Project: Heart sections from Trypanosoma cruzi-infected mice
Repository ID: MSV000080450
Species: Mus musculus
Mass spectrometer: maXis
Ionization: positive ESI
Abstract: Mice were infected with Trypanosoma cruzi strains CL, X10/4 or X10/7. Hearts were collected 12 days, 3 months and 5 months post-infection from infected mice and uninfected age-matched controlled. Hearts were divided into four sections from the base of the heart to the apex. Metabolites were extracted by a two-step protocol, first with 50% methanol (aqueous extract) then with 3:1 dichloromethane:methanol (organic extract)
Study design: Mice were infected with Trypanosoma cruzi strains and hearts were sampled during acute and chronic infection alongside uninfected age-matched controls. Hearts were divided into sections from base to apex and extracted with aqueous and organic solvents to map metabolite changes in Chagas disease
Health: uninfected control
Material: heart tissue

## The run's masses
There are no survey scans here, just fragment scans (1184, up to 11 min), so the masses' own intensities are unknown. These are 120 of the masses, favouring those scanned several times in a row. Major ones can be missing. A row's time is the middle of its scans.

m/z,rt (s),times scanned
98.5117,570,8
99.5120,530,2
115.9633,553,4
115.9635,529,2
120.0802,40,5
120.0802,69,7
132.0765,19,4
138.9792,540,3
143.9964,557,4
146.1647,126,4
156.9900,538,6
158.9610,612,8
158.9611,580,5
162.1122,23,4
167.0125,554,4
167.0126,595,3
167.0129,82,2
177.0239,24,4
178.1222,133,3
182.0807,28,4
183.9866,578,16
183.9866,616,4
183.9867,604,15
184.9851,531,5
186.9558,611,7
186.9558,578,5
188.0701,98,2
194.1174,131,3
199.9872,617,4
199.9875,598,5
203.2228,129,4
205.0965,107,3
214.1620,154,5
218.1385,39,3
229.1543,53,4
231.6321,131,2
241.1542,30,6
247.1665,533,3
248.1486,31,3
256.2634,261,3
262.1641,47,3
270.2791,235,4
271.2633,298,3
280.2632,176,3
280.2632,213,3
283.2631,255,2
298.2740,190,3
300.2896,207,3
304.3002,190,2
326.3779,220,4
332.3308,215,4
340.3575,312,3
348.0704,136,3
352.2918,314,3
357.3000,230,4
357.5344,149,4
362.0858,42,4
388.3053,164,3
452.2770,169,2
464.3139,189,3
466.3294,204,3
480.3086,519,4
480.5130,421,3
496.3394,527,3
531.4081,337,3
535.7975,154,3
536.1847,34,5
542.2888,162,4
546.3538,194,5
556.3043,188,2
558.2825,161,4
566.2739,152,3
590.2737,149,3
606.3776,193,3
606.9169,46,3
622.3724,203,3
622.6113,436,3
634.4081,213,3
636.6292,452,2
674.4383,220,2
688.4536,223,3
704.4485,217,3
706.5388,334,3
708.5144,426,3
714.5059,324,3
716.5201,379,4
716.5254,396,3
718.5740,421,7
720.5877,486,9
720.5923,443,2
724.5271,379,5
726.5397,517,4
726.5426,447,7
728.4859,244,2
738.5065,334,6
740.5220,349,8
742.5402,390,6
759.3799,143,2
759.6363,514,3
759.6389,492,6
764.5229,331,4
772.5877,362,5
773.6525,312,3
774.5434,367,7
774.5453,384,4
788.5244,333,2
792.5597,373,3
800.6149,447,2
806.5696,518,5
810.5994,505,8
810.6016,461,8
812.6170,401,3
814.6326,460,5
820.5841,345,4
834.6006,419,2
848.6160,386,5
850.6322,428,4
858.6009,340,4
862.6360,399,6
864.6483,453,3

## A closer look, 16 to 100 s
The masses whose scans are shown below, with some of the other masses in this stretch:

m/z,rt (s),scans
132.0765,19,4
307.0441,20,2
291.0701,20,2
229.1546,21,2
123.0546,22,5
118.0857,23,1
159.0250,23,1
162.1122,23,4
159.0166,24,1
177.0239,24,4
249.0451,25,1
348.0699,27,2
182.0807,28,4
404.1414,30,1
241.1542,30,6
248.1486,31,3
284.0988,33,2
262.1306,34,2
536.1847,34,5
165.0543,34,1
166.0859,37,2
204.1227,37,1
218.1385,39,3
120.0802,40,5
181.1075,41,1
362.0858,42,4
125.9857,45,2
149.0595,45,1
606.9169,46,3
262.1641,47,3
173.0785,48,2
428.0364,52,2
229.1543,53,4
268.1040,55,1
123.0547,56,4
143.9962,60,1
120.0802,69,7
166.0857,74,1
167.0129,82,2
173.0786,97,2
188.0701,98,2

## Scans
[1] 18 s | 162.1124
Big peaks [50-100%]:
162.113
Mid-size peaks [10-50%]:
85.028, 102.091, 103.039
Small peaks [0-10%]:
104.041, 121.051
Composition C7H16NO3+; not identified further.
Peak assignments:
- 162.113: C7H16NO3+ (precursor)
- 103.039: C4H7O3+
- 102.091: C5H12NO+
- 85.028: C4H5O2+

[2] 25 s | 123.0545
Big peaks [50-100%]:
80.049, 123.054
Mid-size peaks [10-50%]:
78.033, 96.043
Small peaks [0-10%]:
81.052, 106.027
Composition C6H7N2O+; not identified further.
Peak assignments:
- 123.054: C6H7N2O+ (precursor)
- 96.043: C5H6NO+
- 80.049: C5H6N+
- 78.033: C5H4N+

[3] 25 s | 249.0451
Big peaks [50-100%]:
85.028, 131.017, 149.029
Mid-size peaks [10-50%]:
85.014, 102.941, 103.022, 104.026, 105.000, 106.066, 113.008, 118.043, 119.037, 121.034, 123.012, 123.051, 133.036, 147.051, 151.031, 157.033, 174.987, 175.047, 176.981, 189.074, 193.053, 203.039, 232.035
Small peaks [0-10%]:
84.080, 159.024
Neutral losses: CH2O2 to 203.039. Small ions: 106.066 C7H8N+.

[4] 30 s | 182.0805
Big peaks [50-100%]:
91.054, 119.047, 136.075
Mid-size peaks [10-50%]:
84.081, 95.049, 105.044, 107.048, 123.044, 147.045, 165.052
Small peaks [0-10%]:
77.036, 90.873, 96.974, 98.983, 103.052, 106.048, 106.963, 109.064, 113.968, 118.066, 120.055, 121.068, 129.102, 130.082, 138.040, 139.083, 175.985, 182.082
C9H11NO3, seen as [M+H]+. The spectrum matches Tyrosine, NC(Cc1ccc(O)cc1)C(=O)O (MSI level 2).
Peak assignments:
- 165.052: C9H9O3+
- 136.075: C8H10NO+ tyrosine immonium
- 123.044: C7H7O2+
- 119.047: C8H7O+
- 109.064: C7H9O+ from *Cc1ccc(O)cc1
- 107.048: C7H7O+ hydroxybenzyl
- 103.052: C8H7+
- 95.049: C6H7O+ from *c1ccc(O)cc1
- 91.054: C7H7+ benzyl/tropylium

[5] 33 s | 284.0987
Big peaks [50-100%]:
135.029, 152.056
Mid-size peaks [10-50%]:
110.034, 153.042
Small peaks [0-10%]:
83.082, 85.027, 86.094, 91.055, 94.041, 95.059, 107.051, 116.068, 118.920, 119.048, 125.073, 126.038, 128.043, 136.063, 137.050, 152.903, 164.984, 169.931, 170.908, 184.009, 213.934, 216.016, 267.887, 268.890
Ion C10H14N5O5+, likely [M+H]+ of C10H13N5O5; structure open.
Candidates for C10H13N5O5 [M+H]+, with the chance of each:
- Guanosine, Nc1nc2c(ncn2C2OC(CO)C(O)C2O)c(=O)[nH]1 0.40
- not listed 0.60
Peak assignments:
- 152.056: C5H6N5O+
- 110.034: C4H4N3O+
- 95.059: C5H7N2+

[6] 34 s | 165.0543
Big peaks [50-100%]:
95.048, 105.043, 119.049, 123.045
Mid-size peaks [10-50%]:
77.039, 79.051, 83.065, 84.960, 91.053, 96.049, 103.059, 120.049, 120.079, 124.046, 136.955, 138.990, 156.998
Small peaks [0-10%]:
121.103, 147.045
Neutral losses: CH2O2 to 119.049, C2H2O3 to 91.053. Small ions: 123.045 C7H7O2+, 77.039 C6H5+.

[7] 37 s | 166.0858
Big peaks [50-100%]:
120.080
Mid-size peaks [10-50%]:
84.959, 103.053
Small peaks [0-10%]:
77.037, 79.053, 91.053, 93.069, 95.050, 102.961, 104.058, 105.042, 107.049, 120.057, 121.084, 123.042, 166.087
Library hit: Phenylalanine; C9H11NO2; [M+H]+; NC(Cc1ccccc1)C(=O)O.
Peak assignments:
- 166.087: C9H12NO2+ (precursor)
- 120.080: C8H10N+ phenylalanine immonium
- 107.049: C7H7O+
- 103.053: C8H7+
- 95.050: C6H7O+
- 93.069: C7H9+ from *Cc1ccccc1
- 91.053: C7H7+ benzyl/tropylium
- 79.053: C6H7+ from *c1ccccc1

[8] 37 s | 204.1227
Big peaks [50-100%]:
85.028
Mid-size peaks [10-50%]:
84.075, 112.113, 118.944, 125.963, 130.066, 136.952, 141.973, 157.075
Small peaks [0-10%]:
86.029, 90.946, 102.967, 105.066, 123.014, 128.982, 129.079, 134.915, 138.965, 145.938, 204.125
Composition C9H18NO4+; not identified further.
Peak assignments:
- 85.028: C4H5O2+

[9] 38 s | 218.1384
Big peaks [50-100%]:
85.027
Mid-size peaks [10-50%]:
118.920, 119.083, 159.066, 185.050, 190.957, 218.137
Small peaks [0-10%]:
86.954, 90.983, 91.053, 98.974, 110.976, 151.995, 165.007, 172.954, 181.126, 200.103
Composition C10H20NO4+; not identified further.
Peak assignments:
- 218.137: C10H20NO4+ (precursor)
- 91.053: C7H7+
- 85.027: C4H5O2+

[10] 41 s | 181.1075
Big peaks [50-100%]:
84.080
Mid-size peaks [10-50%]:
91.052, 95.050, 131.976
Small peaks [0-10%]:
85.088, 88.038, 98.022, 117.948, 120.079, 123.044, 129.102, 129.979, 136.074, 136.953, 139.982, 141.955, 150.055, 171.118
Candidate ion formulas, none certain: C8H13N4O+, score 0.16. Small ions: 84.080 C5H10N+. Possible markers: 84.080 (lysine or pipecolate immonium).

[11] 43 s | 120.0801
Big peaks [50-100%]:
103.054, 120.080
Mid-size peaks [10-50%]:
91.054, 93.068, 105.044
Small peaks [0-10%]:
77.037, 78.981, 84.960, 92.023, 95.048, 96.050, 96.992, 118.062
Composition C8H10N+; not identified further.
Peak assignments:
- 120.080: C8H10N+ (precursor)
- 103.054: C8H7+
- 93.068: C7H9+
- 91.054: C7H7+
- 77.037: C6H5+

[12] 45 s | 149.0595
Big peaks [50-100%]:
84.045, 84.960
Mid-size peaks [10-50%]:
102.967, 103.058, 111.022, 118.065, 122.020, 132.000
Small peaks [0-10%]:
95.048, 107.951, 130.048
Best ion formula, uncertain: C9H9O2+. This ion alone may not settle the call. Some main peaks are unassigned, so the spectrum may be mixed.

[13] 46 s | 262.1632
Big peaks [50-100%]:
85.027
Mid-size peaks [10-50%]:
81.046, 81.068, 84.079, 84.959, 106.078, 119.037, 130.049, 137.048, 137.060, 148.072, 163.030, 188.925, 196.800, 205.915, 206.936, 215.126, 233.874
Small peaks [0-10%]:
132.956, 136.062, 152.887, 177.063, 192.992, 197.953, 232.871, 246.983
Best ion formula, uncertain: C12H24NO5+. This scan alone may not settle the call. Some main peaks are unassigned, so the spectrum may be mixed.

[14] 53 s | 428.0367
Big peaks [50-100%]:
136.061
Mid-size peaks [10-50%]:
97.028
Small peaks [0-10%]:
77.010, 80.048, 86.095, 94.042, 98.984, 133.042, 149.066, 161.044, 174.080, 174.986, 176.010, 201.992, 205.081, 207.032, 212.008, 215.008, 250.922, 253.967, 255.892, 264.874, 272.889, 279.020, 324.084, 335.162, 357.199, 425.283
Adenosine 3',5'-diphosphate, Nc1ncnc2c1ncn2C1OC(COP(=O)(O)O)C(OP(=O)(O)O)C1O or a close isomer (C10H15N5O10P2, [M+H]+).
Candidates for C10H15N5O10P2 [M+H]+, with the chance of each:
- Adenosine 3',5'-diphosphate, Nc1ncnc2c1ncn2C1OC(COP(=O)(O)O)C(OP(=O)(O)O)C1O 0.48
- Adenosine 5'-diphosphate, Nc1ncnc2c1ncn2C1OC(COP(=O)(O)OP(=O)(O)O)C(O)C1O 0.12
- adenosine-2'-5'-diphosphate, Nc1ncnc2c1ncn2C1OC(COP(=O)(O)O)C(O)C1OP(=O)(O)O 0.10
- not listed 0.30
Peak assignments:
- 205.081: C7H13N2O5+
- 136.061: C5H6N5+
- 97.028: C5H5O2+
- 86.095: C5H12N+
- 80.048: C5H6N+

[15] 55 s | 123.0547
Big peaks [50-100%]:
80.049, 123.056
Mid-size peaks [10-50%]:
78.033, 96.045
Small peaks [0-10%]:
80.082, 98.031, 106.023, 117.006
[M+H]+ of C6H6N2O: Nicotinamide, NC(=O)c1cccnc1.
Candidates for C6H6N2O [M+H]+, with the chance of each:
- Nicotinamide, NC(=O)c1cccnc1 0.91
- not listed 0.09
Peak assignments:
- 123.056: C6H7N2O+ (precursor)
- 96.045: C5H6NO+
- 80.049: C5H6N+
- 78.033: C5H4N+

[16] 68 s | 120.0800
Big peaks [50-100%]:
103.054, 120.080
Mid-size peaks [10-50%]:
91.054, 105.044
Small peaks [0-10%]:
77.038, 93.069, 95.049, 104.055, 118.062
Composition C8H10N+; not identified further.
Peak assignments:
- 120.080: C8H10N+ (precursor)
- 103.054: C8H7+
- 93.069: C7H9+
- 91.054: C7H7+
- 77.038: C6H5+

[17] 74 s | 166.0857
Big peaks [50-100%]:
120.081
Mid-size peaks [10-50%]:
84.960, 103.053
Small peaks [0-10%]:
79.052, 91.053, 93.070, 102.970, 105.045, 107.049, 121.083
Level 2: Phenylalanine | C9H11NO2 | [M+H]+ | NC(Cc1ccccc1)C(=O)O.
Peak assignments:
- 120.081: C8H10N+ phenylalanine immonium
- 107.049: C7H7O+
- 103.053: C8H7+
- 93.070: C7H9+ from *Cc1ccccc1
- 91.053: C7H7+ benzyl/tropylium

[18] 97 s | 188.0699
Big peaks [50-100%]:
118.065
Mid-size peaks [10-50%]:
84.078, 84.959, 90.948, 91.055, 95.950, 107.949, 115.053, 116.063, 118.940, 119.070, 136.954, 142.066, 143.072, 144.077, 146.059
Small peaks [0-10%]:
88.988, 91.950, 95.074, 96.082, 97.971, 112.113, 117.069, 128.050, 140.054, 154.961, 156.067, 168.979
Composition C11H10NO2+; not identified further.
Peak assignments:
- 146.059: C9H8NO+
- 142.066: C10H8N+
- 128.050: C9H6N+
- 118.065: C8H8N+
- 117.069: C9H9+
- 115.053: C9H7+
- 91.055: C7H7+

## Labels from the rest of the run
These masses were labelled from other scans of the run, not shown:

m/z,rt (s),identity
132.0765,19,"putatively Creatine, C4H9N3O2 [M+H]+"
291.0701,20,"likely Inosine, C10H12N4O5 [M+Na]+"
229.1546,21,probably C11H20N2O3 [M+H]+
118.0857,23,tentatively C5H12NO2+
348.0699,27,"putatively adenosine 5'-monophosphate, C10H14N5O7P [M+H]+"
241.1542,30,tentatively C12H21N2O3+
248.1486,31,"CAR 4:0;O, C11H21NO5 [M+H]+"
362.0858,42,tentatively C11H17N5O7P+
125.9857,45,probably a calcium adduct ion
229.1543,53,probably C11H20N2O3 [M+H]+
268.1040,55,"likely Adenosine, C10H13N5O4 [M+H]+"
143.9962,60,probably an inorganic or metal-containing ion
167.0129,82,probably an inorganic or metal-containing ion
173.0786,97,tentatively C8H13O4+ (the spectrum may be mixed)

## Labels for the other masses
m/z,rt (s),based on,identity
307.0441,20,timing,probably [M+K]+ of the molecule that gives 291.0701 (likely Inosine)
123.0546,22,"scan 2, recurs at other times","C6H7N2O+ (perhaps background, or a peak's tail)"
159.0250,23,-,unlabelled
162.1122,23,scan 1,C7H16NO3+
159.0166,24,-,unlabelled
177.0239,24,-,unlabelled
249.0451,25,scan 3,unlabelled
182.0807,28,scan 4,"putatively Tyrosine, C9H11NO3 [M+H]+"
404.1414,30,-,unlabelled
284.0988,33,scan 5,probably C10H13N5O5 [M+H]+
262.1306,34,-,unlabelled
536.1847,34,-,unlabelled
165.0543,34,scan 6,unlabelled
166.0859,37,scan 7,"putatively Phenylalanine, C9H11NO2 [M+H]+"
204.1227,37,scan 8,C9H18NO4+
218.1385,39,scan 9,C10H20NO4+
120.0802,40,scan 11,C8H10N+
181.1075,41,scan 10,unlabelled
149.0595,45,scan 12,tentatively C9H9O2+ (the spectrum may be mixed)
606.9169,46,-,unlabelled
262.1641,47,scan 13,tentatively C12H24NO5+ (the spectrum may be mixed)
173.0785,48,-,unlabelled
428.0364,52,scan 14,"Adenosine 3',5'-diphosphate or an isomer, C10H15N5O10P2 [M+H]+"
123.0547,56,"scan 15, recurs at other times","Nicotinamide, C6H6N2O [M+H]+ (perhaps background, or a peak's tail)"
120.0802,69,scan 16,C8H10N+
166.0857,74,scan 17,"putatively Phenylalanine, C9H11NO2 [M+H]+"
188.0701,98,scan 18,C11H10NO2+

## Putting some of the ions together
- At 20 s, 2 masses probably come from one molecule, likely Inosine (C10H12N4O5): 291.0701 [M+Na]+ and 307.0441 [M+K]+.